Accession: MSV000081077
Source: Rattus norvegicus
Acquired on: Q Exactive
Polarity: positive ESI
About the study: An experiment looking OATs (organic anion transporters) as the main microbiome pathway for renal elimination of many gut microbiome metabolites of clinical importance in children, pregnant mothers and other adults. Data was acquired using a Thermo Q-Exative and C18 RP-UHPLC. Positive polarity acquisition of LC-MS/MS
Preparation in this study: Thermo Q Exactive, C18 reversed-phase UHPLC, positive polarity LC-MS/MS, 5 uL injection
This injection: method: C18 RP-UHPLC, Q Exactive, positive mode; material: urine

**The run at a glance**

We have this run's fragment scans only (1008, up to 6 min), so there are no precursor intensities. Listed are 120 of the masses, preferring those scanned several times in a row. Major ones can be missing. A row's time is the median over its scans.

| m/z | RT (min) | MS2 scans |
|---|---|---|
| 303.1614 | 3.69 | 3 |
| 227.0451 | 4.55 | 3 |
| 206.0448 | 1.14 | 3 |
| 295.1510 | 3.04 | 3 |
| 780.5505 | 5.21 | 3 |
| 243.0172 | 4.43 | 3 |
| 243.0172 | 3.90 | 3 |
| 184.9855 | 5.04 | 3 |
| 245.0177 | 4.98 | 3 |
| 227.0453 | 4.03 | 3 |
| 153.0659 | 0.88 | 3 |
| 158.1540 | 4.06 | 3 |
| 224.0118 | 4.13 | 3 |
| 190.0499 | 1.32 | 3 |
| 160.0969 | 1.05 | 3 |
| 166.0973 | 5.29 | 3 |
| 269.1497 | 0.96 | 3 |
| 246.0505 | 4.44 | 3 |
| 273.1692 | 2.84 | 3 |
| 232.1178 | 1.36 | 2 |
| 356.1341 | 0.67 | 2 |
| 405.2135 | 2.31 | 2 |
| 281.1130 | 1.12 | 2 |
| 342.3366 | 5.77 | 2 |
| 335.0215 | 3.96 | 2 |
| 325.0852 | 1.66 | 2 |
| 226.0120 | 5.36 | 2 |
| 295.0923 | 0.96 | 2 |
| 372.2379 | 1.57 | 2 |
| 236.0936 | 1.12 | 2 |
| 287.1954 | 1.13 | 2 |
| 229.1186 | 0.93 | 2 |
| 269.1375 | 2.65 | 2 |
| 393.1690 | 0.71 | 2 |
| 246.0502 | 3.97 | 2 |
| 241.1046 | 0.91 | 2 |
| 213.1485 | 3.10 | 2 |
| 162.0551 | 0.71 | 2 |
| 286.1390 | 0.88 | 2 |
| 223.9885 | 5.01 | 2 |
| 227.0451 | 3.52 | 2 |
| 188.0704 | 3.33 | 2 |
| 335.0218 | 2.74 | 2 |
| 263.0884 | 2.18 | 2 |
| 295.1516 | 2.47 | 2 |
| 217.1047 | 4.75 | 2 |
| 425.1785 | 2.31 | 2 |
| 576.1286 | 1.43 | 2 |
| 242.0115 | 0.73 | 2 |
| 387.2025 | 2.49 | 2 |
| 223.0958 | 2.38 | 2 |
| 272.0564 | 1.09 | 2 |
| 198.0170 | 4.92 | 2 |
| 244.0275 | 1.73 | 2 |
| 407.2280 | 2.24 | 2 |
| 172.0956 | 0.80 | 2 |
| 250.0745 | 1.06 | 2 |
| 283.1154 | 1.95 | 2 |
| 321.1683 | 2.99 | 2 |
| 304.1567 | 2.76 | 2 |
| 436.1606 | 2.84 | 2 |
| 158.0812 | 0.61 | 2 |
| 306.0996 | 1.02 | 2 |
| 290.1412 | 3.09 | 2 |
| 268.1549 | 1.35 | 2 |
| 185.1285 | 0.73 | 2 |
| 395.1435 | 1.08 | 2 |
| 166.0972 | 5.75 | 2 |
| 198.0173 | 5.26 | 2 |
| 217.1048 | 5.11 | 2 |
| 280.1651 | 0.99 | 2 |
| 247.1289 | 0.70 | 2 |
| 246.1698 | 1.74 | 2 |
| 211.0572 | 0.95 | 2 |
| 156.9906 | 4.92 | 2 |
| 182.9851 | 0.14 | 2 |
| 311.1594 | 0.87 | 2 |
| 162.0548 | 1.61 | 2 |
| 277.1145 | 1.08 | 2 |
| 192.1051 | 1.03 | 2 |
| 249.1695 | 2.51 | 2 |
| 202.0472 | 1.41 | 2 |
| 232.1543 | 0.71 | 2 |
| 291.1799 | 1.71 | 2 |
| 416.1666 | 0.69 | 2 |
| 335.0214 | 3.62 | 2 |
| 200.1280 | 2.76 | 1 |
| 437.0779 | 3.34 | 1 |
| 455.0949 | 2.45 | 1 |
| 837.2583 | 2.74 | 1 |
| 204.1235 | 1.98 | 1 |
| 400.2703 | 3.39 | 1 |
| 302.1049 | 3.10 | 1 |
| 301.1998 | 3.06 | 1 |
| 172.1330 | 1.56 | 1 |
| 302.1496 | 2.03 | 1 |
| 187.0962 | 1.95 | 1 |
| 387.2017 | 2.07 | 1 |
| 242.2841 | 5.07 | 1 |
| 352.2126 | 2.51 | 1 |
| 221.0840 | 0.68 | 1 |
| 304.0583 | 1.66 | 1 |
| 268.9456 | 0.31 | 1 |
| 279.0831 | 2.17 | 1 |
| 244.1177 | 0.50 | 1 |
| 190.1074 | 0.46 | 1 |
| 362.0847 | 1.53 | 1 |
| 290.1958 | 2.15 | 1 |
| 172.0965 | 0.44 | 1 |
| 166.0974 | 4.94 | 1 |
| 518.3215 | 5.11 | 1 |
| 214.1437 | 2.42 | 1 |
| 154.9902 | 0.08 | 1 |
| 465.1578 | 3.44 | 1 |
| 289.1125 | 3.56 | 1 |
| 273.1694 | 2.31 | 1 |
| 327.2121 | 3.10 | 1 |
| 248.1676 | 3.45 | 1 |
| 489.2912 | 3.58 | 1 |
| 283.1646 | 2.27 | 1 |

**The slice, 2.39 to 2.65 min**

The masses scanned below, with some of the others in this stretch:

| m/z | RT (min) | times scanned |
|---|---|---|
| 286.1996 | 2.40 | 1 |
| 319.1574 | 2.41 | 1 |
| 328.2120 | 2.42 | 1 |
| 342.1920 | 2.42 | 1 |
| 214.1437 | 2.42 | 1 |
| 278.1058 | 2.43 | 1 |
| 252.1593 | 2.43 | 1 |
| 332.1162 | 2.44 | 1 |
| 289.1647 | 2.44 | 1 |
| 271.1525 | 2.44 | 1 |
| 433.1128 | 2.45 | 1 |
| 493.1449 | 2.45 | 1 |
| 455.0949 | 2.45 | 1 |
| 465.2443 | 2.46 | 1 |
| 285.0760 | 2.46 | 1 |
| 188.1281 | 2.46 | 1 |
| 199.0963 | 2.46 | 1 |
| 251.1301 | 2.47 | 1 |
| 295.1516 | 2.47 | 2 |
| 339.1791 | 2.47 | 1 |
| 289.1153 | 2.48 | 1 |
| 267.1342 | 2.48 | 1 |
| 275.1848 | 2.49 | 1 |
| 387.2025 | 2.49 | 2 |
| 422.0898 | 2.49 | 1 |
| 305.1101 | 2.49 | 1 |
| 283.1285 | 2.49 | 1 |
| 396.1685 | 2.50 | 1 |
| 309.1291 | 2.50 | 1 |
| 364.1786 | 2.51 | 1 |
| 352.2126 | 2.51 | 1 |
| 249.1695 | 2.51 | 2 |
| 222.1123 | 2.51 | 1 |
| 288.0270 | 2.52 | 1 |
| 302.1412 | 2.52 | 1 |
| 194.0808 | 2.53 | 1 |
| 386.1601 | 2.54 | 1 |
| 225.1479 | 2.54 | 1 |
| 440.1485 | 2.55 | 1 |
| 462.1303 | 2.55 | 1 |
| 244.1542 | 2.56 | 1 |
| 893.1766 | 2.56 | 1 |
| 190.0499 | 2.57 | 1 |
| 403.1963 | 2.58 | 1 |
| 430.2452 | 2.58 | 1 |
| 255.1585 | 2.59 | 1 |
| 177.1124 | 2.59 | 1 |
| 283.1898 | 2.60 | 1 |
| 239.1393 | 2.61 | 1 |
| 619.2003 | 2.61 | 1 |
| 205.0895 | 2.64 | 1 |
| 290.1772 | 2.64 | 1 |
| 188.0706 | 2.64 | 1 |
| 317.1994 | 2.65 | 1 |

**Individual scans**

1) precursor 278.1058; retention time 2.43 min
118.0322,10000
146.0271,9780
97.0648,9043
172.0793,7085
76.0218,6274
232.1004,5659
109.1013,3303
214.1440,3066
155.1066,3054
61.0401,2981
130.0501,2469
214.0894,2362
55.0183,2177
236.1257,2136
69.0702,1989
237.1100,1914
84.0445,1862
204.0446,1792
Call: C11H20NO5S+; most likely C11H19NO5S as [M+H]+. No structure assigned. Estimated probability 0.95. Likely class: Carboxylic acids and derivatives.
Peak formulas, by exact mass: 55.0183 C3H3O+; 69.0702 C5H9+; 76.0218 C2H6NS+; 84.0445 C4H6NO+; 97.0648 C6H9O+; 109.1013 C8H13+; 118.0322 C4H8NOS+; 130.0501 C5H8NO3+; 146.0271 C5H8NO2S+; 155.1066 C9H15O2+; 172.0793 C8H14NOS+; 214.0894 C10H16NO2S+ loss of CH2O2 + H2O; 214.1440 C11H20NO3+ loss of O2S; 232.1004 C10H18NO3S+ loss of CH2O2
Candidates for C11H19NO5S [M+H]+, with the chance of each: 6-(2-acetamido-2-carboxyethyl)sulfanylhexanoic acid, CC(=O)NC(CSCCCCCC(=O)O)C(=O)O (12%); CCCC(CC(=O)O)SCC(NC(C)=O)C(=O)O (in silico) (12%); not listed (76%)

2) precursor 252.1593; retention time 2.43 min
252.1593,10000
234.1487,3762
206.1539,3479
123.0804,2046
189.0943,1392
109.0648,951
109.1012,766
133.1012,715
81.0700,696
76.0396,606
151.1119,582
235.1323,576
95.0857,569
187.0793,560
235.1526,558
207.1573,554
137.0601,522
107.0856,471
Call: Ion formula C14H22NO3+; adduct and structure open. Estimated probability 0.99.
Peak formulas, by exact mass: 76.0396 C2H6NO2+; 81.0700 C6H9+; 95.0857 C7H11+; 107.0856 C8H11+; 109.0648 C7H9O+; 109.1012 C8H13+; 123.0804 C8H11O+; 133.1012 C10H13+; 137.0601 C8H9O2+; 151.1119 C10H15O+; 206.1539 C13H20NO+ loss of CH2O2; 234.1487 C14H20NO2+ loss of H2O; 235.1323 C14H19O3+ loss of NH3; 252.1593 C14H22NO3+ (precursor)

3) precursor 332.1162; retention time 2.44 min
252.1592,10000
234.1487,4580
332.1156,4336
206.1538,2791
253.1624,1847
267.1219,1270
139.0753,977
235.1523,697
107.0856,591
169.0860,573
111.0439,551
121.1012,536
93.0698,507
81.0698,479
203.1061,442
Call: Tentative composition C14H22NO6S+. Another ion of the same compound would help confirm this. Estimated probability 0.53.
Peak formulas, by exact mass: 81.0698 C6H9+; 93.0698 C7H9+; 107.0856 C8H11+; 111.0439 C6H7O2+; 121.1012 C9H13+; 139.0753 C8H11O2+; 169.0860 C9H13O3+; 203.1061 C13H15O2+; 206.1538 C13H20NO+; 234.1487 C14H20NO2+ loss of H2O4S; 252.1592 C14H22NO3+ loss of SO3; 267.1219 C14H19O5+ loss of H3NOS; 332.1156 C14H22NO6S+ (precursor)

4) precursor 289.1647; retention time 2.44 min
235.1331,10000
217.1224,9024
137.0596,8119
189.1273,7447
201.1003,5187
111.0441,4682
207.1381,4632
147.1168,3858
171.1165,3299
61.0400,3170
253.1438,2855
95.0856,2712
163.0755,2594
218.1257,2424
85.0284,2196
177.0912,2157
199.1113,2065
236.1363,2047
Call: C14H25O6+; most likely C14H24O6 as [M+H]+. No structure assigned. Estimated probability 0.98.
Peak formulas, by exact mass: 85.0284 C4H5O2+; 95.0856 C7H11+; 111.0441 C6H7O2+; 137.0596 C8H9O2+; 147.1168 C11H15+; 171.1165 C13H15+; 177.0912 C11H13O2+; 189.1273 C13H17O+; 199.1113 C14H15O+; 207.1381 C13H19O2+; 217.1224 C14H17O2+; 235.1331 C14H19O3+ loss of 3 H2O; 253.1438 C14H21O4+ loss of 2 H2O

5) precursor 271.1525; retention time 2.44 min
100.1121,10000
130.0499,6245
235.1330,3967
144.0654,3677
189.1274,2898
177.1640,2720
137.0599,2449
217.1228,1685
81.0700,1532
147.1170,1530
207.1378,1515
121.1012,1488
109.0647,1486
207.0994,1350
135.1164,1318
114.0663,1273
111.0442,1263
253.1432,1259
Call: Low-mass fragments fit 147.1170 C11H15+, 135.1164 C10H15+, 121.1012 C9H13+, 114.0663 C4H8N3O+, 111.0442 C6H7O2+, 109.0647 C7H9O+, 100.1121 C6H14N+, 81.0700 C6H9+.

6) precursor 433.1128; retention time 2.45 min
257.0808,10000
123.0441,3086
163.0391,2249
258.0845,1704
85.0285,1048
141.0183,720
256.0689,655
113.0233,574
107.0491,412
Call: Ion formula C21H21O10+; adduct and structure open. Estimated probability 1.00. Likely class: Isoflavonoids.
Peak formulas, by exact mass: 85.0285 C4H5O2+; 107.0491 C7H7O+; 113.0233 C5H5O3+; 123.0441 C7H7O2+; 141.0183 C6H5O4+; 163.0391 C9H7O3+; 257.0808 C15H13O4+

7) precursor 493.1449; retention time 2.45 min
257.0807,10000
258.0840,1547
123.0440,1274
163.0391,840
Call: Tentative formulas, best first: C22H25N2O11+ 0.81. Top candidate: [M+H]+ of C22H24N2O11. If C22H25N2O11+: assigned ions: 257.0807 C15H13O4+, 163.0391 C9H7O3+, 123.0440 C7H7O2+.

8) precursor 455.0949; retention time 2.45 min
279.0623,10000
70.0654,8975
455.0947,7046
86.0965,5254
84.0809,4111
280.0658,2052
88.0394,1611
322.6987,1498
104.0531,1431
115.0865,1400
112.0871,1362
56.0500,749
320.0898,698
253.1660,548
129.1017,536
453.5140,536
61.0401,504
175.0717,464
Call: Mass differences fit C6H8O6 to 279.0623. Low-mass fragments fit 115.0865 C5H11N2O+, 112.0871 C5H10N3+, 88.0394 C3H6NO2+, 86.0965 C5H12N+, 84.0809 C5H10N+, 70.0654 C4H8N+, 56.0500 C3H6N+. Commonly read as 86.0965 (leucine or isoleucine immonium), 84.0809 (lysine or pipecolate immonium), 70.0654 (proline immonium), though other structures fit.

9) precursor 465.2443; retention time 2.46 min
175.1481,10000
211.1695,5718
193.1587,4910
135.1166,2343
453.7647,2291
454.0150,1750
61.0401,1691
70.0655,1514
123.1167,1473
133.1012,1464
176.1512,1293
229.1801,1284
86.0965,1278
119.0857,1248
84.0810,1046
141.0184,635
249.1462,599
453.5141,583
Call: Tentative formulas, best first: C20H37N2O10+ 0.50. Low-mass fragments fit 141.0184 C6H5O4+, 135.1166 C10H15+, 133.1012 C10H13+, 123.1167 C9H15+, 119.0857 C9H11+, 86.0965 C5H12N+, 84.0810 C5H10N+, 70.0655 C4H8N+. Commonly read as 70.0655 (proline immonium), though other structures fit.

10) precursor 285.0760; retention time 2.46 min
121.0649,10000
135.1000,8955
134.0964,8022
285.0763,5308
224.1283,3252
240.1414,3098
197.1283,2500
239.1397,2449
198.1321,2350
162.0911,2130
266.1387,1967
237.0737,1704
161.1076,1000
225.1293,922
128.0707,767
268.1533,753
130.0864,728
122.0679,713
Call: Mass differences fit CH4S to 237.0737. Low-mass fragments fit 134.0964 C9H12N+, 130.0864 C6H12NO2+, 128.0707 C6H10NO2+, 121.0649 C8H9O+.

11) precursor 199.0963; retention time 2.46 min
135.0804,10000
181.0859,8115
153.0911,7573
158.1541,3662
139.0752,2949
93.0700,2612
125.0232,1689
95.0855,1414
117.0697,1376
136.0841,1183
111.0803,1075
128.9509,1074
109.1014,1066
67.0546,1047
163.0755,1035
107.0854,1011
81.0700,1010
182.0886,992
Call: C10H15O4+; most likely C10H14O4 as [M+H]+. No structure assigned. Estimated probability 0.95.
Peak formulas, by exact mass: 67.0546 C5H7+; 81.0700 C6H9+; 93.0700 C7H9+; 95.0855 C7H11+; 107.0854 C8H11+ loss of C2H4O4; 109.1014 C8H13+ loss of C2H2O4; 111.0803 C7H11O+ loss of C3H4O3; 117.0697 C9H9+; 125.0232 C6H5O3+ loss of C4H10O; 135.0804 C9H11O+ loss of CH2O2 + H2O; 139.0752 C8H11O2+ loss of C2H4O2; 153.0911 C9H13O2+ loss of CH2O2; 163.0755 C10H11O2+ loss of 2 H2O; 181.0859 C10H13O3+ loss of H2O

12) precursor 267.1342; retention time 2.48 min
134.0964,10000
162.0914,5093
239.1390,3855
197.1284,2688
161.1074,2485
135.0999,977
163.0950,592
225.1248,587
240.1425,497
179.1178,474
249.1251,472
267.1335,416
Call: C13H19N2O4+; most likely C13H18N2O4 as [M+H]+. No structure assigned. Estimated probability 0.91. Likely class: Carboxylic acids and derivatives.
Peak formulas, by exact mass: 134.0964 C9H12N+; 161.1074 C10H13N2+; 162.0914 C10H12NO+; 179.1178 C10H15N2O+ loss of C3H4O3; 197.1284 C10H17N2O2+ loss of C3H2O2; 239.1390 C12H19N2O3+ loss of CO; 267.1335 C13H19N2O4+ (precursor)
Candidates for C13H18N2O4 [M+H]+, with the chance of each: CC(=O)NC(CCCCn1cccc1C=O)C(=O)O (in silico) (19%); not listed (81%)

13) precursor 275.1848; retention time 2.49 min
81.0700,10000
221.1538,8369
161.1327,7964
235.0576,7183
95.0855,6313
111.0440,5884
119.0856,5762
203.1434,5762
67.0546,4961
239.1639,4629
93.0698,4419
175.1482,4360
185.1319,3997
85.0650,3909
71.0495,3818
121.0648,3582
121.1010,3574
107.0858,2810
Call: C14H27O5+; most likely C14H26O5 as [M+H]+. No structure assigned. Estimated probability 0.94.
Peak formulas, by exact mass: 67.0546 C5H7+; 71.0495 C4H7O+; 81.0700 C6H9+; 85.0650 C5H9O+; 93.0698 C7H9+; 95.0855 C7H11+; 107.0858 C8H11+; 111.0440 C6H7O2+; 119.0856 C9H11+; 121.0648 C8H9O+; 121.1010 C9H13+; 161.1327 C12H17+; 175.1482 C13H19+; 185.1319 C14H17+; 203.1434 C14H19O+; 221.1538 C14H21O2+ loss of 3 H2O; 239.1639 C14H23O3+ loss of 2 H2O

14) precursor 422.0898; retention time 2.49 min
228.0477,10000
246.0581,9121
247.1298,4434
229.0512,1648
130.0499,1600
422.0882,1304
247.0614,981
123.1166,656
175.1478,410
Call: Mass differences fit C6H8O6 to 246.0581. Low-mass fragments fit 130.0499 C5H8NO3+, 123.1166 C9H15+.

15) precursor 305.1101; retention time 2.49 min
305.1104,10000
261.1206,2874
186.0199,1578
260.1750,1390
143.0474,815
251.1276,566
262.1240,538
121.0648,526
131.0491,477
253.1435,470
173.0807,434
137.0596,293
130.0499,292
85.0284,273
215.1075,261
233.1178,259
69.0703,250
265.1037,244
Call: Tentative composition C13H18N2NaO5+. Estimated probability 0.73.
Peak formulas, by exact mass: 69.0703 C5H9+; 85.0284 C4H5O2+; 121.0648 C8H9O+; 130.0499 C5H8NO3+; 131.0491 C9H7O+; 137.0596 C8H9O2+; 143.0474 C8H8NaO+; 173.0807 C8H13O4+; 261.1206 C12H18N2NaO3+ loss of CO2; 265.1037 C12H18NaO5+ loss of CN2; 305.1104 C13H18N2NaO5+ (precursor)

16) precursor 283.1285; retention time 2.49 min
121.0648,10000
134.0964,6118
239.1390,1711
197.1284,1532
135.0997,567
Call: Tentative composition C13H19N2O5+. Another ion of the same compound would help confirm this. Estimated probability 0.71.
Peak formulas, by exact mass: 121.0648 C8H9O+; 134.0964 C9H12N+; 197.1284 C10H17N2O2+ loss of C3H2O3; 239.1390 C12H19N2O3+ loss of CO2

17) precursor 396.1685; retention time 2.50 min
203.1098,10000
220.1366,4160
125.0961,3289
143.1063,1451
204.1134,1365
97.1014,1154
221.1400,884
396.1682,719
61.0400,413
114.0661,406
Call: Tentative composition C16H30NO8S+. Estimated probability 0.78.
Peak formulas, by exact mass: 97.1014 C7H13+; 125.0961 C8H13O+; 143.1063 C8H15O2+; 203.1098 C10H19O2S+; 220.1366 C10H22NO2S+; 396.1682 C16H30NO8S+ (precursor)

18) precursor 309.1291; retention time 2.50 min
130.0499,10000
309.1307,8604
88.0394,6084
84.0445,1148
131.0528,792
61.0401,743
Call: Low-mass fragments fit 130.0499 C5H8NO3+, 88.0394 C3H6NO2+, 84.0445 C4H6NO+.

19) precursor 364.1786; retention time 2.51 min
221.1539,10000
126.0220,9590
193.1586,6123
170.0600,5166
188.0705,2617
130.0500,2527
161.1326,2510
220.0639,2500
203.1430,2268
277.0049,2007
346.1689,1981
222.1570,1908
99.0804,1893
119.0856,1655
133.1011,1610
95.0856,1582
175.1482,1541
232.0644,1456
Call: C16H30NO6S+; most likely C16H29NO6S as [M+H]+. No structure assigned. Estimated probability 0.89. Likely class: Fatty Acyls.
Peak formulas, by exact mass: 95.0856 C7H11+; 99.0804 C6H11O+; 119.0856 C9H11+; 126.0220 C2H8NO3S+; 130.0500 C5H8NO3+; 133.1011 C10H13+; 161.1326 C12H17+; 170.0600 C11H8NO+; 175.1482 C13H19+; 188.0705 C11H10NO2+; 193.1586 C13H21O+; 203.1430 C14H19O+; 220.0639 C8H14NO4S+; 221.1539 C14H21O2+; 232.0644 C9H14NO4S+; 346.1689 C16H28NO5S+ loss of H2O
Candidates for C16H29NO6S [M+H]+, with the chance of each: CCCCCC(=O)CCC(=O)CCCCC(=O)NCCS(=O)(=O)O (in silico) (15%); CCCCCC(=O)CCCC(=O)CCCC(=O)NCCS(=O)(=O)O (in silico) (3%); not listed (82%)

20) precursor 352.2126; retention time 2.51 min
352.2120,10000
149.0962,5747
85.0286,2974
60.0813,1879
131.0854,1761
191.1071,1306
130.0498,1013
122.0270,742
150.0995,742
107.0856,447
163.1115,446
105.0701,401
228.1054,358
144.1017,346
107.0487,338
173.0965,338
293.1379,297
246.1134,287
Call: Tentative composition C19H30NO5+. This scan alone may not settle the call. Estimated probability 0.77.
Peak formulas, by exact mass: 60.0813 C3H10N+; 85.0286 C4H5O2+; 105.0701 C8H9+; 107.0487 C7H7O+; 107.0856 C8H11+; 130.0498 C5H8NO3+; 131.0854 C10H11+; 144.1017 C7H14NO2+; 149.0962 C10H13O+; 163.1115 C11H15O+; 173.0965 C12H13O+; 191.1071 C12H15O2+; 293.1379 C16H21O5+ loss of C3H9N; 352.2120 C19H30NO5+ (precursor)
Candidates for C19H29NO5 [M+H]+, with the chance of each: O=C(O)CNCC1CCC2(CC1)OOC1(O2)C2CC3CC(C2)CC1C3 (6%); CCOC(=O)CN1CCC2(CC1)OOC1(O2)C2CC3CC(C2)CC1C3 (3%); C=CC=CCC1C(=O)CCC1CC(=O)OC(CC(=O)[O-])C[N+](C)(C)C (in silico) (3%); not listed (88%)

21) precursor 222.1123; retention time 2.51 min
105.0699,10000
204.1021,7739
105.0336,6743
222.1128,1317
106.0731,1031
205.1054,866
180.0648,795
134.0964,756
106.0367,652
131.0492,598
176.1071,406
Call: C12H16NO3+; most likely C12H15NO3 as [M+H]+. No structure assigned. Estimated probability 0.97.
Peak formulas, by exact mass: 105.0336 C7H5O+; 105.0699 C8H9+; 131.0492 C9H7O+ loss of C3H9NO2; 134.0964 C9H12N+ loss of C3H4O3; 176.1071 C11H14NO+ loss of CH2O2; 180.0648 C9H10NO3+ loss of C3H6; 204.1021 C12H14NO2+ loss of H2O; 222.1128 C12H16NO3+ (precursor)

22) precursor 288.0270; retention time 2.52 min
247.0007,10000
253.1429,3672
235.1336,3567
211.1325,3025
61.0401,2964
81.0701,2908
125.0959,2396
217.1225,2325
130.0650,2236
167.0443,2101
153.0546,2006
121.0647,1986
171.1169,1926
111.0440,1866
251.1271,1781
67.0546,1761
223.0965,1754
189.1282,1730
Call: Low-mass fragments fit 153.0546 C8H9O3+, 130.0650 C9H8N+, 121.0647 C8H9O+, 111.0440 C6H7O2+, 81.0701 C6H9+, 67.0546 C5H7+. Commonly read as 130.0650 (indole methylene), though other structures fit.

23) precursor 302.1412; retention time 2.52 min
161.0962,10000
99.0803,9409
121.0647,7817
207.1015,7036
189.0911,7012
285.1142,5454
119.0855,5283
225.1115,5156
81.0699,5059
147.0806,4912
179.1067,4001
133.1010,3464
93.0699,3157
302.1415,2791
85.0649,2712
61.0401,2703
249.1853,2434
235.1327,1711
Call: Tentative composition C14H24NO4S+. Estimated probability 0.60.
Peak formulas, by exact mass: 81.0699 C6H9+; 85.0649 C5H9O+; 93.0699 C7H9+; 99.0803 C6H11O+; 119.0855 C9H11+; 121.0647 C8H9O+; 133.1010 C10H13+; 147.0806 C10H11O+; 161.0962 C11H13O+; 179.1067 C11H15O2+; 189.0911 C12H13O2+; 207.1015 C12H15O3+; 225.1115 C12H17O4+ loss of C2H7NS; 235.1327 C14H19O3+; 302.1415 C14H24NO4S+ (precursor)

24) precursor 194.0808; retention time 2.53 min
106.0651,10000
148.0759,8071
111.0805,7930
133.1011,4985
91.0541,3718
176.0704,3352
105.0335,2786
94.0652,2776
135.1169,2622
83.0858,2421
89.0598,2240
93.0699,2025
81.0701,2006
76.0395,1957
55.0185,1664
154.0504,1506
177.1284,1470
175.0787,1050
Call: C10H12NO3+; most likely C10H11NO3 as [M+H]+. No structure assigned. Estimated probability 0.98.
Peak formulas, by exact mass: 55.0185 C3H3O+; 76.0395 C2H6NO2+; 81.0701 C6H9+; 89.0598 C4H9O2+; 91.0541 C7H7+; 93.0699 C7H9+; 94.0652 C6H8N+; 105.0335 C7H5O+ loss of C3H7NO2; 106.0651 C7H8N+ loss of C3H4O3; 111.0805 C7H11O+ loss of C3HNO2; 148.0759 C9H10NO+ loss of CH2O2; 154.0504 C7H8NO3+ loss of C3H4; 176.0704 C10H10NO2+ loss of H2O
Candidates for C10H11NO3 [M+H]+, with the chance of each: 4-Anilino-4-oxobutanoic acid, O=C(O)CCC(=O)Nc1ccccc1 (16%); actarit, CC(=O)Nc1ccc(CC(=O)O)cc1 (6%); Phenylacetylglycine, O=C(O)CNC(=O)Cc1ccccc1 (3%); not listed (75%)

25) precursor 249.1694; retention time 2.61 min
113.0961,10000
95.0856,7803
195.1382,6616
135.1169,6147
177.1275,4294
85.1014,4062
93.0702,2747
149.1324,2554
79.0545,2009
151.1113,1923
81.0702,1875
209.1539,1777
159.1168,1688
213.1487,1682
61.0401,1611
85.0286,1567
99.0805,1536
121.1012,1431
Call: C12H25O5+; most likely C12H24O5 as [M+H]+. No structure assigned. Estimated probability 0.97.
Peak formulas, by exact mass: 79.0545 C6H7+; 81.0702 C6H9+; 85.0286 C4H5O2+; 85.1014 C6H13+; 93.0702 C7H9+; 95.0856 C7H11+; 99.0805 C6H11O+; 113.0961 C7H13O+; 121.1012 C9H13+; 135.1169 C10H15+; 149.1324 C11H17+; 151.1113 C10H15O+; 159.1168 C12H15+; 177.1275 C12H17O+; 195.1382 C12H19O2+ loss of 3 H2O; 213.1487 C12H21O3+ loss of 2 H2O

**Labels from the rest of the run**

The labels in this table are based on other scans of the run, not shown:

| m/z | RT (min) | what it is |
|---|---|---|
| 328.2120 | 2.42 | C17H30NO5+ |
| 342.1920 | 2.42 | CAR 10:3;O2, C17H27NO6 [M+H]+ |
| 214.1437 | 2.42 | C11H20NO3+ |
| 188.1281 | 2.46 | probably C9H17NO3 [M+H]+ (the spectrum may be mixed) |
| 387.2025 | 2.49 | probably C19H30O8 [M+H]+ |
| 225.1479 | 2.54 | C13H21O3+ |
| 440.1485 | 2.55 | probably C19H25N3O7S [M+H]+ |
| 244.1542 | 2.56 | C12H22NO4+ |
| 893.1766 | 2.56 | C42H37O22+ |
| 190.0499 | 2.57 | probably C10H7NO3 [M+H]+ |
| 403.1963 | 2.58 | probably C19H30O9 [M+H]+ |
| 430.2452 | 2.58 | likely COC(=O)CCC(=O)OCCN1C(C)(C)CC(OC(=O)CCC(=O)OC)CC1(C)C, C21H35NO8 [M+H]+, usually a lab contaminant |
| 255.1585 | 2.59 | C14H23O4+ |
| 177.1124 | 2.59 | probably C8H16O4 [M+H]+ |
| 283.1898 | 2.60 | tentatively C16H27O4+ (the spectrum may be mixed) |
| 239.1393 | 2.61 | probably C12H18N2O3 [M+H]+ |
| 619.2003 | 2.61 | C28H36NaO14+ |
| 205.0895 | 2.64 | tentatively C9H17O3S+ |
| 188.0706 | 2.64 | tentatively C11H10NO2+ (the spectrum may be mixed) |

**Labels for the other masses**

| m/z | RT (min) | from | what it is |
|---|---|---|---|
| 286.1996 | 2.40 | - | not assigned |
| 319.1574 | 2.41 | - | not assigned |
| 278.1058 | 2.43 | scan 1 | probably C11H19NO5S [M+H]+ |
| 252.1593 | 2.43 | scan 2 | C14H22NO3+ |
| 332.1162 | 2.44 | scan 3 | tentatively C14H22NO6S+ |
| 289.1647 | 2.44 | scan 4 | probably C14H24O6 [M+H]+ |
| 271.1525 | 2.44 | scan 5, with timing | probably [M+Na]+ of the molecule that gives 249.1695 (C12H24O5) |
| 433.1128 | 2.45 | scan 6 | C21H21O10+ |
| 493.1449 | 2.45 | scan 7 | not assigned |
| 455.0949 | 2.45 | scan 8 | not assigned |
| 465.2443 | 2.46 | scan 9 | not assigned |
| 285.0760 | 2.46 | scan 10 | not assigned |
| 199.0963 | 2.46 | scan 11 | probably C10H14O4 [M+H]+ |
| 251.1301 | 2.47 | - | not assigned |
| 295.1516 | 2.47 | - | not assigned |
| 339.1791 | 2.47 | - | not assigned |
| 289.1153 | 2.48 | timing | probably [M+Na]+ of the molecule that gives 267.1342 (C13H18N2O4) |
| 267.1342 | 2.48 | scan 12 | probably C13H18N2O4 [M+H]+ |
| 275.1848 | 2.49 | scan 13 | probably C14H26O5 [M+H]+ |
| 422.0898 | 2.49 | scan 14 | not assigned |
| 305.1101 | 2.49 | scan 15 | tentatively C13H18N2NaO5+ |
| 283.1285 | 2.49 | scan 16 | tentatively C13H19N2O5+ |
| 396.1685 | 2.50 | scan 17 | tentatively C16H30NO8S+ |
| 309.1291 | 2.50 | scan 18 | not assigned |
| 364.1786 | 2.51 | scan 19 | probably C16H29NO6S [M+H]+ |
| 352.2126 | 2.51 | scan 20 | tentatively C19H30NO5+ |
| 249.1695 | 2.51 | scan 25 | probably C12H24O5 [M+H]+ |
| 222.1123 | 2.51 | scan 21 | probably C12H15NO3 [M+H]+ |
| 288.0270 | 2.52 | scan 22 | not assigned |
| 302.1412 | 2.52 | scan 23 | tentatively C14H24NO4S+ |
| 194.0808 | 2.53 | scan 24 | probably C10H11NO3 [M+H]+ |
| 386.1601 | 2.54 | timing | probably [M+Na]+ of the molecule that gives 364.1786 (C16H29NO6S) |
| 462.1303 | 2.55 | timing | probably [M+Na]+ of the molecule that gives 440.1485 (C19H25N3O7S) |
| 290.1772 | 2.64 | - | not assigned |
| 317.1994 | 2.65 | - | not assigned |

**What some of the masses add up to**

- At 2.48 min, 2 masses probably come from one molecule, C13H18N2O4: 267.1342 [M+H]+ and 289.1153 [M+Na]+.
- At 2.51 min, 2 masses probably come from one molecule, C16H29NO6S: 364.1786 [M+H]+ and 386.1601 [M+Na]+.
- At 2.51 min, 2 masses probably come from one molecule, C12H24O5: 249.1695 [M+H]+ and 271.1525 [M+Na]+.
- At 2.55 min, 2 masses probably come from one molecule, C19H25N3O7S: 440.1485 [M+H]+ and 462.1303 [M+Na]+.